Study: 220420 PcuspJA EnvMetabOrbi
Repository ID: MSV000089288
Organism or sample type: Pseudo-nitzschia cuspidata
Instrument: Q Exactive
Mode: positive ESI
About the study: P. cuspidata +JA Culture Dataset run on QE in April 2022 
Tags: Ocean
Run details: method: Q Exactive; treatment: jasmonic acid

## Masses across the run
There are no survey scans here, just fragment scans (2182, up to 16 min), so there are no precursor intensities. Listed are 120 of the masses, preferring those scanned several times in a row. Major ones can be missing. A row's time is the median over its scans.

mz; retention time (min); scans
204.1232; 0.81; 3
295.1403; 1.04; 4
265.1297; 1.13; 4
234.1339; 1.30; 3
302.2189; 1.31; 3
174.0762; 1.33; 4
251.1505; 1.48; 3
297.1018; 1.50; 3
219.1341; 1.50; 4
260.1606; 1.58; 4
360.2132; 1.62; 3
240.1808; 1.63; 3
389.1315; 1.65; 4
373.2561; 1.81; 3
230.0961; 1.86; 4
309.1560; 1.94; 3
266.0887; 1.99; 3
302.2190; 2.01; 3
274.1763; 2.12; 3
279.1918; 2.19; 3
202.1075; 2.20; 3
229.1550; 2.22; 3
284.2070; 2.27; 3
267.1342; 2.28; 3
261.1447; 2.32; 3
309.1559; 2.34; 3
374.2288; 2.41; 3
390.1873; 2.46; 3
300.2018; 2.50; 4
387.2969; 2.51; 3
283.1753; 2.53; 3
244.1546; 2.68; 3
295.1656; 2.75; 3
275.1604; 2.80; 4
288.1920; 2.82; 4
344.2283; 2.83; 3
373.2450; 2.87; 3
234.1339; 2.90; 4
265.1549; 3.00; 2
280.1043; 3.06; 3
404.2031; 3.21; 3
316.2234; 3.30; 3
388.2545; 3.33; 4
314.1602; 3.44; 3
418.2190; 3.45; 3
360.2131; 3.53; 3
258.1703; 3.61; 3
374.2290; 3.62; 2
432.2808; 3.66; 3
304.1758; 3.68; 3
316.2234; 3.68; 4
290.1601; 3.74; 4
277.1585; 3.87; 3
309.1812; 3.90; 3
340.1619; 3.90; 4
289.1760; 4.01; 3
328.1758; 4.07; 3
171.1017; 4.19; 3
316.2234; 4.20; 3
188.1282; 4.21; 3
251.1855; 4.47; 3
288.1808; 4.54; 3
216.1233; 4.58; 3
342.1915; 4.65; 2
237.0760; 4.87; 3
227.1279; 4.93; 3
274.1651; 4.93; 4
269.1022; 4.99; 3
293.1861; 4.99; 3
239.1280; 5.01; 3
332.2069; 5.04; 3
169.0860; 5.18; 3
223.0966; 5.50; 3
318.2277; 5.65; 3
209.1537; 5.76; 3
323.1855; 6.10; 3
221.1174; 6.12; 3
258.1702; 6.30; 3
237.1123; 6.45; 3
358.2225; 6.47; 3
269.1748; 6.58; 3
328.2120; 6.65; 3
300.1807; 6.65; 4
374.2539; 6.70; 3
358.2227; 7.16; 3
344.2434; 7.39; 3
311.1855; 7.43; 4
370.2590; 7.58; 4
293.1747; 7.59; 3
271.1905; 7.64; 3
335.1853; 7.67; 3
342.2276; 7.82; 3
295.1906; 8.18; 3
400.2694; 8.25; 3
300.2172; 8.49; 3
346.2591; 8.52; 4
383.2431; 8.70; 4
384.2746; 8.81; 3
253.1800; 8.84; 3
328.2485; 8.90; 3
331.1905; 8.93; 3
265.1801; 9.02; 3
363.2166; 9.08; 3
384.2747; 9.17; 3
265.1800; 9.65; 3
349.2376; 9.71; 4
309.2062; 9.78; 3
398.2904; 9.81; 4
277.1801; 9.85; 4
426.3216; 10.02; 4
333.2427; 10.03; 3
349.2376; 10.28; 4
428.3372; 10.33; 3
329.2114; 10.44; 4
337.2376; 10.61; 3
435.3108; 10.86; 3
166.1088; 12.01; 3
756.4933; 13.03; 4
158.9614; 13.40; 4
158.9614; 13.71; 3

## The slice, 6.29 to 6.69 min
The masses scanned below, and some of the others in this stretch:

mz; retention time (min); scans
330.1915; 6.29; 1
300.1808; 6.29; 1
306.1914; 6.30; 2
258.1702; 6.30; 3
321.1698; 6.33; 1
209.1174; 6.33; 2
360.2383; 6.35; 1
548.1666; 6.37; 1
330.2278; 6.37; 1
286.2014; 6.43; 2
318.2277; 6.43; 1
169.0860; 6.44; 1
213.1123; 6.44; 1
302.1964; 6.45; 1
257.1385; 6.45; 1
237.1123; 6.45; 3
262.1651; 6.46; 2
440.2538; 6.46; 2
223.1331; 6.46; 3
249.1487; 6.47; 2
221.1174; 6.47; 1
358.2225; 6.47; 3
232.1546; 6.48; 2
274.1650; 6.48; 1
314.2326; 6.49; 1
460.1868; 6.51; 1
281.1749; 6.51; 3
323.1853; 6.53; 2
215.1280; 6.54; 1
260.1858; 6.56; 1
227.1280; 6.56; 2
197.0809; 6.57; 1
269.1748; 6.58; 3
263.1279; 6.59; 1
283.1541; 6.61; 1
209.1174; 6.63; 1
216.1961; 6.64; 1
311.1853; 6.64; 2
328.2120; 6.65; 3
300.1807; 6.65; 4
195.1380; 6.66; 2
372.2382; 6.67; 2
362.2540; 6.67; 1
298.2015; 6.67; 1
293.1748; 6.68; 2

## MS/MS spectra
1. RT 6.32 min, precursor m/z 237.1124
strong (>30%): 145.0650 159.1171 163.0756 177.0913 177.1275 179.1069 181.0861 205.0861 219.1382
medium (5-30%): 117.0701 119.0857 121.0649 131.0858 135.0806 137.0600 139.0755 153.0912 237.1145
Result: Ion formula C13H17O4+; adduct and structure open. Estimated probability 0.99.
Annotated peaks: 237.1145 C13H17O4+ (precursor) | 205.0861 C12H13O3+ loss of CH4O | 181.0861 C10H13O3+ loss of C3H4O | 179.1069 C11H15O2+ loss of C2H2O2 | 177.0913 C11H13O2+ loss of C2H4O2 | 163.0756 C10H11O2+ loss of C3H6O2 | 159.1171 C12H15+ loss of CH2O4 | 153.0912 C9H13O2+ loss of C4H4O2 | 145.0650 C10H9O+ loss of C3H8O3 | 139.0755 C8H11O2+ loss of C5H6O2 | 137.0600 C8H9O2+ loss of C5H8O2 | 135.0806 C9H11O+ loss of C4H6O3 | 131.0858 C10H11+ loss of C3H6O4 | 121.0649 C8H9O+ loss of C5H8O3 | 119.0857 C9H11+ loss of C4H6O4 | 117.0701 C9H9+ loss of C4H8O4

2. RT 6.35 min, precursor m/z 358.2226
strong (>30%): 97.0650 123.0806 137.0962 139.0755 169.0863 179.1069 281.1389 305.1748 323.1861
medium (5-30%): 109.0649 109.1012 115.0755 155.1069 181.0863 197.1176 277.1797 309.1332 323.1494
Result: C18H32NO6+; most likely C18H28O6 as [M+NH4]+. No structure assigned. Estimated probability 0.94.
Annotated peaks: 323.1861 C18H27O5+ loss of H2O + NH3 | 305.1748 C18H25O4+ loss of 2 H2O + NH3 | 281.1389 C15H21O5+ | 277.1797 C17H25O3+ | 197.1176 C11H17O3+ loss of C7H15NO3 | 181.0863 C10H13O3+ loss of C8H19NO3 | 179.1069 C11H15O2+ loss of C7H17NO4 | 169.0863 C9H13O3+ loss of C9H19NO3 | 155.1069 C9H15O2+ | 139.0755 C8H11O2+ | 115.0755 C6H11O2+ | 109.1012 C8H13+ | 109.0649 C7H9O+ | 97.0650 C6H9O+

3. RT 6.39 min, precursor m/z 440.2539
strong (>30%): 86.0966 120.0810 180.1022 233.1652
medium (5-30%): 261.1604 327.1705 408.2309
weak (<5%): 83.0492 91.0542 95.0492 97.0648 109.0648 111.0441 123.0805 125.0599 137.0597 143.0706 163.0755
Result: Tentatively COC(=O)C(Cc1ccccc1)NC(=O)C(CC(C)C)NC(=O)C(N)Cc1ccccc1 or a related isomer (C25H33N3O4, [M+H]+). Estimated probability 0.52.
Ranked candidates for C25H33N3O4 [M+H]+: COC(=O)C(Cc1ccccc1)NC(=O)C(CC(C)C)NC(=O)C(N)Cc1ccccc1: 0.24 | COC(=O)C(Cc1ccccc1)NC(=O)C(Cc1ccccc1)NC(=O)C(N)CC(C)C (in silico): 0.06 | something else: 0.70
Annotated peaks: 327.1705 C19H23N2O3+ loss of C6H11NO | 261.1604 C15H21N2O2+ loss of C10H13NO2 | 233.1652 C14H21N2O+ | 180.1022 C10H14NO2+ | 120.0810 C8H10N+ | 86.0966 C5H12N+

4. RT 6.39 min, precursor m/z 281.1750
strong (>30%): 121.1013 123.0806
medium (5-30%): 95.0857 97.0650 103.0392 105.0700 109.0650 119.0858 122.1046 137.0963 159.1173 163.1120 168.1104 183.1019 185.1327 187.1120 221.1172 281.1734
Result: Ion formula C16H25O4+; adduct and structure open. Estimated probability 1.00.
Annotated peaks: 281.1734 C16H25O4+ (precursor) | 221.1172 C13H17O3+ loss of C3H8O | 187.1120 C13H15O+ | 185.1327 C14H17+ | 183.1019 C10H15O3+ loss of C6H10O | 163.1120 C11H15O+ loss of C5H10O3 | 159.1173 C12H15+ loss of C4H10O4 | 119.0858 C9H11+ loss of C7H14O4 | 109.0650 C7H9O+ loss of C9H16O3 | 105.0700 C8H9+ loss of C8H16O4 | 103.0392 C4H7O3+ loss of C12H18O | 97.0650 C6H9O+ loss of C10H16O3 | 95.0857 C7H11+ loss of C9H14O4

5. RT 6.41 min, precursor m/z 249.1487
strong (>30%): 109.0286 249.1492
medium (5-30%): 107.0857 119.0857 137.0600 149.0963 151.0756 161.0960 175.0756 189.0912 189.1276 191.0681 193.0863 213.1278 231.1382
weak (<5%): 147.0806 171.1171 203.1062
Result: Ion formula C15H21O3+; adduct and structure open. Estimated probability 1.00.
Annotated peaks: 249.1492 C15H21O3+ (precursor) | 231.1382 C15H19O2+ loss of H2O | 213.1278 C15H17O+ loss of 2 H2O | 203.1062 C13H15O2+ loss of C2H6O | 193.0863 C11H13O3+ loss of C4H8 | 189.1276 C13H17O+ loss of C2H4O2 | 189.0912 C12H13O2+ loss of C3H8O | 175.0756 C11H11O2+ loss of C4H10O | 171.1171 C13H15+ loss of C2H6O3 | 161.0960 C11H13O+ loss of C4H8O2 | 151.0756 C9H11O2+ loss of C6H10O | 149.0963 C10H13O+ loss of C5H8O2 | 147.0806 C10H11O+ loss of C5H10O2 | 137.0600 C8H9O2+ loss of C7H12O | 119.0857 C9H11+ loss of C6H10O3 | 109.0286 C6H5O2+ loss of C9H16O | 107.0857 C8H11+ loss of C7H10O3

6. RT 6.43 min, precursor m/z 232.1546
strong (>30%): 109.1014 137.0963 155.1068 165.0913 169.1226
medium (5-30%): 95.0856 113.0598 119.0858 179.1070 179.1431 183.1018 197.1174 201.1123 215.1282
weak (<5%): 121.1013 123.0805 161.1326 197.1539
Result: Ion formula C11H22NO4+; adduct and structure open. Estimated probability 1.00.
Annotated peaks: 215.1282 C11H19O4+ loss of NH3 | 201.1123 C10H17O4+ loss of CH5N | 197.1174 C11H17O3+ loss of H2O + NH3 | 183.1018 C10H15O3+ | 179.1070 C11H15O2+ loss of 2 H2O + NH3 | 169.1226 C10H17O2+ loss of CH5NO2 | 165.0913 C10H13O2+ | 155.1068 C9H15O2+ loss of C2H7NO2 | 119.0858 C9H11+ | 113.0598 C6H9O2+ loss of C5H13NO2 | 109.1014 C8H13+ loss of C3H9NO4 | 95.0856 C7H11+ loss of C4H11NO4

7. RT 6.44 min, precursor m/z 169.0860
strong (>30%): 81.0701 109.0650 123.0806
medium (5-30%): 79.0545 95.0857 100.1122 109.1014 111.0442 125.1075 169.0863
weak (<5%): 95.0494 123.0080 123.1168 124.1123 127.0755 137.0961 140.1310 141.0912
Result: Ion formula C9H13O3+; adduct and structure open. Estimated probability 1.00.
Annotated peaks: 169.0863 C9H13O3+ (precursor) | 127.0755 C7H11O2+ loss of C2H2O | 111.0442 C6H7O2+ loss of C3H6O | 109.0650 C7H9O+ loss of C2H4O2 | 95.0857 C7H11+ loss of C2H2O3 | 81.0701 C6H9+ loss of C3H4O3 | 79.0545 C6H7+ loss of C3H6O3

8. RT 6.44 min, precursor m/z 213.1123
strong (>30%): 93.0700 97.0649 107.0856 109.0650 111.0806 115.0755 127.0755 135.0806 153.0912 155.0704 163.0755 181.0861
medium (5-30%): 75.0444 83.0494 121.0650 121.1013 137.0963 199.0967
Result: Ion formula C11H17O4+; adduct and structure open. Estimated probability 1.00.
Annotated peaks: 199.0967 C10H15O4+ loss of CH2 | 181.0861 C10H13O3+ loss of CH4O | 163.0755 C10H11O2+ | 155.0704 C8H11O3+ loss of C3H6O | 153.0912 C9H13O2+ loss of C2H4O2 | 135.0806 C9H11O+ loss of C2H6O3 | 127.0755 C7H11O2+ loss of C4H6O2 | 121.0650 C8H9O+ loss of C3H8O3 | 115.0755 C6H11O2+ loss of C5H6O2 | 111.0806 C7H11O+ loss of C4H6O3 | 109.0650 C7H9O+ loss of C4H8O3 | 107.0856 C8H11+ loss of C3H6O4 | 97.0649 C6H9O+ loss of C5H8O3 | 93.0700 C7H9+ loss of C4H8O4 | 83.0494 C5H7O+ loss of C6H10O3 | 75.0444 C3H7O2+ loss of C8H10O2

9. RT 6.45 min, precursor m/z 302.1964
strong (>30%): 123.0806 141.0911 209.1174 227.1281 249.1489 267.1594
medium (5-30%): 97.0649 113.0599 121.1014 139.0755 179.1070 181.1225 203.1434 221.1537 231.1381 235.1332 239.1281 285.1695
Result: Ion formula C15H28NO5+; adduct and structure open. Estimated probability 1.00.
Annotated peaks: 285.1695 C15H25O5+ loss of NH3 | 267.1594 C15H23O4+ loss of H2O + NH3 | 249.1489 C15H21O3+ loss of 2 H2O + NH3 | 239.1281 C13H19O4+ | 235.1332 C14H19O3+ | 231.1381 C15H19O2+ | 227.1281 C12H19O4+ loss of C3H9NO | 221.1537 C14H21O2+ | 209.1174 C12H17O3+ | 203.1434 C14H19O+ | 181.1225 C11H17O2+ loss of C4H11NO3 | 141.0911 C8H13O2+ loss of C7H15NO3 | 139.0755 C8H11O2+ loss of C7H17NO3 | 113.0599 C6H9O2+ loss of C9H19NO3 | 97.0649 C6H9O+

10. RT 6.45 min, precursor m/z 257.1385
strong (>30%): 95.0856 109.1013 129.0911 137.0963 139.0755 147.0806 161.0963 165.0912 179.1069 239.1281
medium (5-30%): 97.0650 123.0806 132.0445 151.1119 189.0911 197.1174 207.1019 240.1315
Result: Ion formula C13H21O5+; adduct and structure open. Estimated probability 0.99.
Annotated peaks: 239.1281 C13H19O4+ loss of H2O | 207.1019 C12H15O3+ | 197.1174 C11H17O3+ loss of C2H4O2 | 189.0911 C12H13O2+ | 179.1069 C11H15O2+ loss of C2H6O3 | 165.0912 C10H13O2+ loss of C3H8O3 | 161.0963 C11H13O+ | 151.1119 C10H15O+ loss of C3H6O4 | 147.0806 C10H11O+ | 139.0755 C8H11O2+ loss of C5H10O3 | 129.0911 C7H13O2+ loss of C6H8O3 | 109.1013 C8H13+ loss of C5H8O5 | 97.0650 C6H9O+ loss of C7H12O4 | 95.0856 C7H11+ loss of C6H10O5

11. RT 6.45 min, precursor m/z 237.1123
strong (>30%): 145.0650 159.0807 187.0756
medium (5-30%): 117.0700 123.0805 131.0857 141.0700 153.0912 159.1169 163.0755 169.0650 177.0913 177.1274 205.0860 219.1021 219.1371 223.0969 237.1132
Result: Ion formula C13H17O4+; adduct and structure open. Estimated probability 1.00.
Annotated peaks: 237.1132 C13H17O4+ (precursor) | 223.0969 C12H15O4+ loss of CH2 | 219.1021 C13H15O3+ loss of H2O | 205.0860 C12H13O3+ loss of CH4O | 187.0756 C12H11O2+ | 177.0913 C11H13O2+ loss of C2H4O2 | 169.0650 C12H9O+ | 163.0755 C10H11O2+ loss of C3H6O2 | 159.1169 C12H15+ loss of CH2O4 | 159.0807 C11H11O+ loss of C2H6O3 | 153.0912 C9H13O2+ loss of C4H4O2 | 145.0650 C10H9O+ loss of C3H8O3 | 141.0700 C11H9+ | 131.0857 C10H11+ loss of C3H6O4 | 117.0700 C9H9+ loss of C4H8O4

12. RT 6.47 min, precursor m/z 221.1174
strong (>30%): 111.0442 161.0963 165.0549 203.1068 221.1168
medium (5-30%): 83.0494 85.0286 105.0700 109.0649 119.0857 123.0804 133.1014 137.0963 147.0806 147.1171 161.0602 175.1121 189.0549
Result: Ion formula C13H17O3+; adduct and structure open. Estimated probability 1.00.
Annotated peaks: 221.1168 C13H17O3+ (precursor) | 203.1068 C13H15O2+ loss of H2O | 175.1121 C12H15O+ loss of CH2O2 | 165.0549 C9H9O3+ loss of C4H8 | 161.0963 C11H13O+ loss of C2H4O2 | 161.0602 C10H9O2+ loss of C3H8O | 147.1171 C11H15+ loss of C2H2O3 | 147.0806 C10H11O+ loss of C3H6O2 | 119.0857 C9H11+ loss of C4H6O3 | 111.0442 C6H7O2+ loss of C7H10O | 109.0649 C7H9O+ loss of C6H8O2 | 105.0700 C8H9+ loss of C5H8O3 | 85.0286 C4H5O2+ loss of C9H12O | 83.0494 C5H7O+ loss of C8H10O2

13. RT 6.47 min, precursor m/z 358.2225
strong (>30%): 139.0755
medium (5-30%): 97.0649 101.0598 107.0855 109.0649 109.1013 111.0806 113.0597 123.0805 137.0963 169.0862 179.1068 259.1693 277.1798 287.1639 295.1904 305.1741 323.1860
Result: Ion formula C18H32NO6+; adduct and structure open. Estimated probability 1.00.
Annotated peaks: 323.1860 C18H27O5+ loss of H2O + NH3 | 305.1741 C18H25O4+ loss of 2 H2O + NH3 | 295.1904 C17H27O4+ loss of CH5NO2 | 287.1639 C18H23O3+ | 277.1798 C17H25O3+ | 259.1693 C17H23O2+ | 179.1068 C11H15O2+ loss of C7H17NO4 | 169.0862 C9H13O3+ loss of C9H19NO3 | 139.0755 C8H11O2+ | 113.0597 C6H9O2+ | 111.0806 C7H11O+ | 109.1013 C8H13+ | 109.0649 C7H9O+ | 107.0855 C8H11+ | 101.0598 C5H9O2+ | 97.0649 C6H9O+

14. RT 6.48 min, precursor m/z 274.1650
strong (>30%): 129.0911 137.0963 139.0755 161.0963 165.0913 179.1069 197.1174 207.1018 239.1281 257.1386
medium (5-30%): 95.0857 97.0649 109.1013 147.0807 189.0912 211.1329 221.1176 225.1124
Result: Ion formula C13H24NO5+; adduct and structure open. Estimated probability 1.00.
Annotated peaks: 257.1386 C13H21O5+ loss of NH3 | 239.1281 C13H19O4+ loss of H2O + NH3 | 225.1124 C12H17O4+ | 221.1176 C13H17O3+ loss of 2 H2O + NH3 | 211.1329 C12H19O3+ loss of CH5NO2 | 207.1018 C12H15O3+ | 197.1174 C11H17O3+ loss of C2H7NO2 | 189.0912 C12H13O2+ | 179.1069 C11H15O2+ | 165.0913 C10H13O2+ | 161.0963 C11H13O+ | 147.0807 C10H11O+ | 139.0755 C8H11O2+ loss of C5H13NO3 | 129.0911 C7H13O2+ loss of C6H11NO3 | 109.1013 C8H13+ loss of C5H11NO5 | 97.0649 C6H9O+ loss of C7H15NO4 | 95.0857 C7H11+ loss of C6H13NO5

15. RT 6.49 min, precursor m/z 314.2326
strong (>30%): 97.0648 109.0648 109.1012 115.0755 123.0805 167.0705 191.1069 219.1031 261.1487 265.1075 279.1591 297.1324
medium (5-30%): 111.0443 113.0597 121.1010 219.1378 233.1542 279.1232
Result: Tentative composition C17H32NO4+. Estimated probability 0.75.
Annotated peaks: 233.1542 C15H21O2+ | 219.1378 C14H19O2+ | 167.0705 C9H11O3+ | 115.0755 C6H11O2+ loss of C11H21NO2 | 113.0597 C6H9O2+ | 111.0443 C6H7O2+ | 109.1012 C8H13+ | 109.0648 C7H9O+ | 97.0648 C6H9O+

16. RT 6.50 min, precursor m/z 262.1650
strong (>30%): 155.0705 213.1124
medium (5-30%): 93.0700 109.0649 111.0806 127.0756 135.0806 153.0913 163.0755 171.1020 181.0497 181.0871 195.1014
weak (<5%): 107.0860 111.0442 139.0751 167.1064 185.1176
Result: C12H24NO5+; most likely C12H20O5 as [M+NH4]+. No structure assigned. Some main peaks are unassigned, so the spectrum may be mixed.

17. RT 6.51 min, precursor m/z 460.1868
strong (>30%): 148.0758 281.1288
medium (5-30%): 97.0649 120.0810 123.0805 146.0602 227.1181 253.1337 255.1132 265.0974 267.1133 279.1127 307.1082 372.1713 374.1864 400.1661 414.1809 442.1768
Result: C26H26N3O5+; most likely C26H25N3O5 as [M+H]+. No structure assigned. Estimated probability 0.86. Likely class: Benzene and substituted derivatives.
Annotated peaks: 442.1768 C26H24N3O4+ loss of H2O | 414.1809 C25H24N3O3+ loss of CH2O2 | 400.1661 C24H22N3O3+ loss of C2H4O2 | 374.1864 C23H24N3O2+ loss of C3H2O3 | 372.1713 C23H22N3O2+ loss of C3H4O3 | 307.1082 C18H15N2O3+ loss of C8H11NO2 | 281.1288 C17H17N2O2+ loss of C9H9NO3 | 279.1127 C17H15N2O2+ loss of C9H11NO3 | 267.1133 C16H15N2O2+ loss of C10H11NO3 | 265.0974 C16H13N2O2+ loss of C10H13NO3 | 255.1132 C15H15N2O2+ | 253.1337 C16H17N2O+ | 227.1181 C14H15N2O+ | 148.0758 C9H10NO+ | 146.0602 C9H8NO+ | 120.0810 C8H10N+ | 97.0649 C6H9O+

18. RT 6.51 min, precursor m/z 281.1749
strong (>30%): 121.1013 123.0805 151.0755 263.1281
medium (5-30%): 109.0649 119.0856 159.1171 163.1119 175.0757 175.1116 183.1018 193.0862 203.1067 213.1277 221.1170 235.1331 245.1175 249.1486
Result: Ion formula C16H25O4+; adduct and structure open. Estimated probability 1.00.
Annotated peaks: 249.1486 C15H21O3+ loss of CH4O | 235.1331 C14H19O3+ loss of C2H6O | 221.1170 C13H17O3+ loss of C3H8O | 213.1277 C15H17O+ | 203.1067 C13H15O2+ | 193.0862 C11H13O3+ loss of C5H12O | 183.1018 C10H15O3+ loss of C6H10O | 175.1116 C12H15O+ loss of C4H10O3 | 163.1119 C11H15O+ loss of C5H10O3 | 159.1171 C12H15+ loss of C4H10O4 | 151.0755 C9H11O2+ loss of C7H14O2 | 119.0856 C9H11+ loss of C7H14O4 | 109.0649 C7H9O+ loss of C9H16O3

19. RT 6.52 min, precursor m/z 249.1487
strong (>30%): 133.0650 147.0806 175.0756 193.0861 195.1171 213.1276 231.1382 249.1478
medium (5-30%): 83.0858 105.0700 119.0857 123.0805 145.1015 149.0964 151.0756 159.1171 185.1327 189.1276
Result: Ion formula C15H21O3+; adduct and structure open. Estimated probability 1.00.
Annotated peaks: 249.1478 C15H21O3+ (precursor) | 231.1382 C15H19O2+ loss of H2O | 213.1276 C15H17O+ loss of 2 H2O | 195.1171 C15H15+ loss of 3 H2O | 193.0861 C11H13O3+ loss of C4H8 | 189.1276 C13H17O+ loss of C2H4O2 | 185.1327 C14H17+ loss of CH2O2 + H2O | 175.0756 C11H11O2+ loss of C4H10O | 159.1171 C12H15+ loss of C3H6O3 | 151.0756 C9H11O2+ loss of C6H10O | 149.0964 C10H13O+ loss of C5H8O2 | 147.0806 C10H11O+ loss of C5H10O2 | 145.1015 C11H13+ loss of C4H8O3 | 133.0650 C9H9O+ loss of C6H12O2 | 119.0857 C9H11+ loss of C6H10O3 | 105.0700 C8H9+ loss of C7H12O3 | 83.0858 C6H11+ loss of C9H10O3

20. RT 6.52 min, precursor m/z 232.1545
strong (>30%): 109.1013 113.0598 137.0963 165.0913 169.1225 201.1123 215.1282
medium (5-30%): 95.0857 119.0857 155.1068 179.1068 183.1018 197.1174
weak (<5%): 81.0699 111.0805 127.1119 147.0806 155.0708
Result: Ion formula C11H22NO4+; adduct and structure open. Estimated probability 1.00.
Annotated peaks: 215.1282 C11H19O4+ loss of NH3 | 201.1123 C10H17O4+ loss of CH5N | 197.1174 C11H17O3+ loss of H2O + NH3 | 183.1018 C10H15O3+ | 179.1068 C11H15O2+ loss of 2 H2O + NH3 | 169.1225 C10H17O2+ loss of CH5NO2 | 165.0913 C10H13O2+ | 155.1068 C9H15O2+ loss of C2H7NO2 | 119.0857 C9H11+ | 113.0598 C6H9O2+ loss of C5H13NO2 | 109.1013 C8H13+ loss of C3H9NO4 | 95.0857 C7H11+ loss of C4H11NO4

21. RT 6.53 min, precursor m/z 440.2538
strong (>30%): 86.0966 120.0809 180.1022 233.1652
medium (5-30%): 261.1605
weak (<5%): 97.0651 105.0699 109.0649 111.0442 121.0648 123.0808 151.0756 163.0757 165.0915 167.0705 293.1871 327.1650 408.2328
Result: Tentatively COC(=O)C(Cc1ccccc1)NC(=O)C(CC(C)C)NC(=O)C(N)Cc1ccccc1 or a related isomer (C25H33N3O4, [M+H]+). Estimated probability 0.52.
Ranked candidates for C25H33N3O4 [M+H]+: COC(=O)C(Cc1ccccc1)NC(=O)C(CC(C)C)NC(=O)C(N)Cc1ccccc1: 0.24 | COC(=O)C(Cc1ccccc1)NC(=O)C(Cc1ccccc1)NC(=O)C(N)CC(C)C (in silico): 0.06 | something else: 0.70
Annotated peaks: 261.1605 C15H21N2O2+ loss of C10H13NO2 | 233.1652 C14H21N2O+ | 180.1022 C10H14NO2+ | 120.0809 C8H10N+ | 86.0966 C5H12N+

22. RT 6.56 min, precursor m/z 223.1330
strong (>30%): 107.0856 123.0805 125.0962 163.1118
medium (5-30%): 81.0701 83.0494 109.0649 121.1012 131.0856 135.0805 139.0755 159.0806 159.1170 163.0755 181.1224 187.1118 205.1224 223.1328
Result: Ion formula C13H19O3+; adduct and structure open. Estimated probability 1.00.
Annotated peaks: 223.1328 C13H19O3+ (precursor) | 205.1224 C13H17O2+ loss of H2O | 187.1118 C13H15O+ loss of 2 H2O | 181.1224 C11H17O2+ loss of C2H2O | 163.1118 C11H15O+ loss of C2H4O2 | 163.0755 C10H11O2+ loss of C3H8O | 159.1170 C12H15+ loss of CH2O2 + H2O | 159.0806 C11H11O+ | 139.0755 C8H11O2+ loss of C5H8O | 135.0805 C9H11O+ loss of C4H8O2 | 131.0856 C10H11+ loss of C3H8O3 | 125.0962 C8H13O+ loss of C5H6O2 | 109.0649 C7H9O+ loss of C6H10O2 | 107.0856 C8H11+ loss of C5H8O3 | 83.0494 C5H7O+ loss of C8H12O2 | 81.0701 C6H9+ loss of C7H10O3

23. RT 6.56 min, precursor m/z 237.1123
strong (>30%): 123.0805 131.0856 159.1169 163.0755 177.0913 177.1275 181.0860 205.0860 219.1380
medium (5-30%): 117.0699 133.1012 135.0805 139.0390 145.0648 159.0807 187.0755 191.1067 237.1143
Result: Ion formula C13H17O4+; adduct and structure open. Estimated probability 0.99.
Annotated peaks: 237.1143 C13H17O4+ (precursor) | 205.0860 C12H13O3+ loss of CH4O | 191.1067 C12H15O2+ loss of CH2O2 | 187.0755 C12H11O2+ | 181.0860 C10H13O3+ loss of C3H4O | 177.0913 C11H13O2+ loss of C2H4O2 | 163.0755 C10H11O2+ loss of C3H6O2 | 159.1169 C12H15+ loss of CH2O4 | 159.0807 C11H11O+ loss of C2H6O3 | 145.0648 C10H9O+ loss of C3H8O3 | 139.0390 C7H7O3+ loss of C6H10O | 135.0805 C9H11O+ loss of C4H6O3 | 131.0856 C10H11+ loss of C3H6O4 | 117.0699 C9H9+ loss of C4H8O4

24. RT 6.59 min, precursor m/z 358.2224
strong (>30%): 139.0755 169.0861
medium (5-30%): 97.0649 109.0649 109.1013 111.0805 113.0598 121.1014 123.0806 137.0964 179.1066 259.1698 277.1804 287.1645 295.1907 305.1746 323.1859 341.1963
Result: C18H32NO6+; most likely C18H28O6 as [M+NH4]+. No structure assigned. Estimated probability 0.96.
Annotated peaks: 341.1963 C18H29O6+ loss of NH3 | 323.1859 C18H27O5+ loss of H2O + NH3 | 305.1746 C18H25O4+ loss of 2 H2O + NH3 | 295.1907 C17H27O4+ loss of CH5NO2 | 287.1645 C18H23O3+ | 277.1804 C17H25O3+ | 259.1698 C17H23O2+ | 179.1066 C11H15O2+ loss of C7H17NO4 | 169.0861 C9H13O3+ loss of C9H19NO3 | 139.0755 C8H11O2+ | 113.0598 C6H9O2+ | 111.0805 C7H11O+ | 109.1013 C8H13+ | 109.0649 C7H9O+ | 97.0649 C6H9O+

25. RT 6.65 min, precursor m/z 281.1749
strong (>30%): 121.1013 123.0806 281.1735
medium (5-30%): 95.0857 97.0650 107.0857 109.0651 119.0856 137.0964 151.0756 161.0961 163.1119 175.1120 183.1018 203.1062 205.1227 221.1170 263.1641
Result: Ion formula C16H25O4+; adduct and structure open. Estimated probability 1.00.
Annotated peaks: 281.1735 C16H25O4+ (precursor) | 263.1641 C16H23O3+ loss of H2O | 221.1170 C13H17O3+ loss of C3H8O | 205.1227 C13H17O2+ loss of C3H8O2 | 203.1062 C13H15O2+ | 183.1018 C10H15O3+ loss of C6H10O | 175.1120 C12H15O+ loss of C4H10O3 | 163.1119 C11H15O+ loss of C5H10O3 | 161.0961 C11H13O+ loss of C5H12O3 | 151.0756 C9H11O2+ loss of C7H14O2 | 119.0856 C9H11+ loss of C7H14O4 | 109.0651 C7H9O+ loss of C9H16O3 | 107.0857 C8H11+ loss of C8H14O4 | 97.0650 C6H9O+ loss of C10H16O3 | 95.0857 C7H11+ loss of C9H14O4

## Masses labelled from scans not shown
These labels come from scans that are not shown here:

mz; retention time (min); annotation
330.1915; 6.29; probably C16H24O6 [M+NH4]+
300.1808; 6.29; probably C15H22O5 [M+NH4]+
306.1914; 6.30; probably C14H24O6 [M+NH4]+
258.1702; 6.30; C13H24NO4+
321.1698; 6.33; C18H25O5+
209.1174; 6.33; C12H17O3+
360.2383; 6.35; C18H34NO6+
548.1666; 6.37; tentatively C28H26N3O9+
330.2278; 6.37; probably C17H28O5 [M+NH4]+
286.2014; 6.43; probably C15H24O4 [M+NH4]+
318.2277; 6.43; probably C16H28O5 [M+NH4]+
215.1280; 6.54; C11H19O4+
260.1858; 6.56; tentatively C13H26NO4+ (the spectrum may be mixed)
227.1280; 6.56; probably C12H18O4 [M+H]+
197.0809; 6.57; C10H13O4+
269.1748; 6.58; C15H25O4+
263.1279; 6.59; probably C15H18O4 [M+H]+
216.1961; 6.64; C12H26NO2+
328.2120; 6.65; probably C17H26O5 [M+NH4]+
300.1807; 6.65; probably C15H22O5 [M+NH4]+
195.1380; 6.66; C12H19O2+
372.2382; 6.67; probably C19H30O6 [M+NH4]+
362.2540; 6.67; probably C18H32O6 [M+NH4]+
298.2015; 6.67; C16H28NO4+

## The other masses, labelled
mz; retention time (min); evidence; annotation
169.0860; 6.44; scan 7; C9H13O3+
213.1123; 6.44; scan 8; C11H17O4+
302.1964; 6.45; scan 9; C15H28NO5+
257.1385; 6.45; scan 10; C13H21O5+
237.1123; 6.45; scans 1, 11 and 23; C13H17O4+
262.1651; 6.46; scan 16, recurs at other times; probably C12H20O5 [M+NH4]+ (the spectrum may be mixed) (perhaps background, or a peak's tail)
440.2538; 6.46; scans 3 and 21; tentatively COC(=O)C(Cc1ccccc1)NC(=O)C(CC(C)C)NC(=O)C(N)Cc1ccccc1 or an isomer, C25H33N3O4 [M+H]+
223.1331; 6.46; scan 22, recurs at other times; C13H19O3+ (perhaps background, or a peak's tail)
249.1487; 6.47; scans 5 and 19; C15H21O3+
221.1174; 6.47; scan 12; C13H17O3+
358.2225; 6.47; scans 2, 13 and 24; probably C18H28O6 [M+NH4]+
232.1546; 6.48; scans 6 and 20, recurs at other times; C11H22NO4+ (perhaps background, or a peak's tail)
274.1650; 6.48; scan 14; C13H24NO5+
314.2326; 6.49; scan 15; tentatively C17H32NO4+
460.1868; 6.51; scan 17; probably C26H25N3O5 [M+H]+
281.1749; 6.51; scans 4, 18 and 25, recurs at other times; C16H25O4+ (perhaps background, or a peak's tail)
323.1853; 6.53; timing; probably [M+H-H2O]+ of the molecule that gives 358.2225 (C18H28O6)
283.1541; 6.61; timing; probably [M+H]+ of the molecule that gives 300.1807 (C15H22O5)
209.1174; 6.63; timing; probably [M+H-H2O]+ of the molecule that gives 227.1280 (C12H18O4)
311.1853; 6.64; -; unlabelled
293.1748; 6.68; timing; probably [M+H-H2O]+ of the molecule that gives 328.2120 (C17H26O5)

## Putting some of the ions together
- At 6.47 min, 2 masses probably come from one molecule, C18H28O6: 358.2225 [M+NH4]+ and 323.1853 [M+H-H2O]+.
- At 6.56 min, 2 masses probably come from one molecule, C12H18O4: 227.1280 [M+H]+ and 209.1174 [M+H-H2O]+.
- At 6.65 min, 2 masses probably come from one molecule, C17H26O5: 328.2120 [M+NH4]+ and 293.1748 [M+H-H2O]+.
- At 6.65 min, 2 masses probably come from one molecule, C15H22O5: 300.1807 [M+NH4]+ and 283.1541 [M+H]+.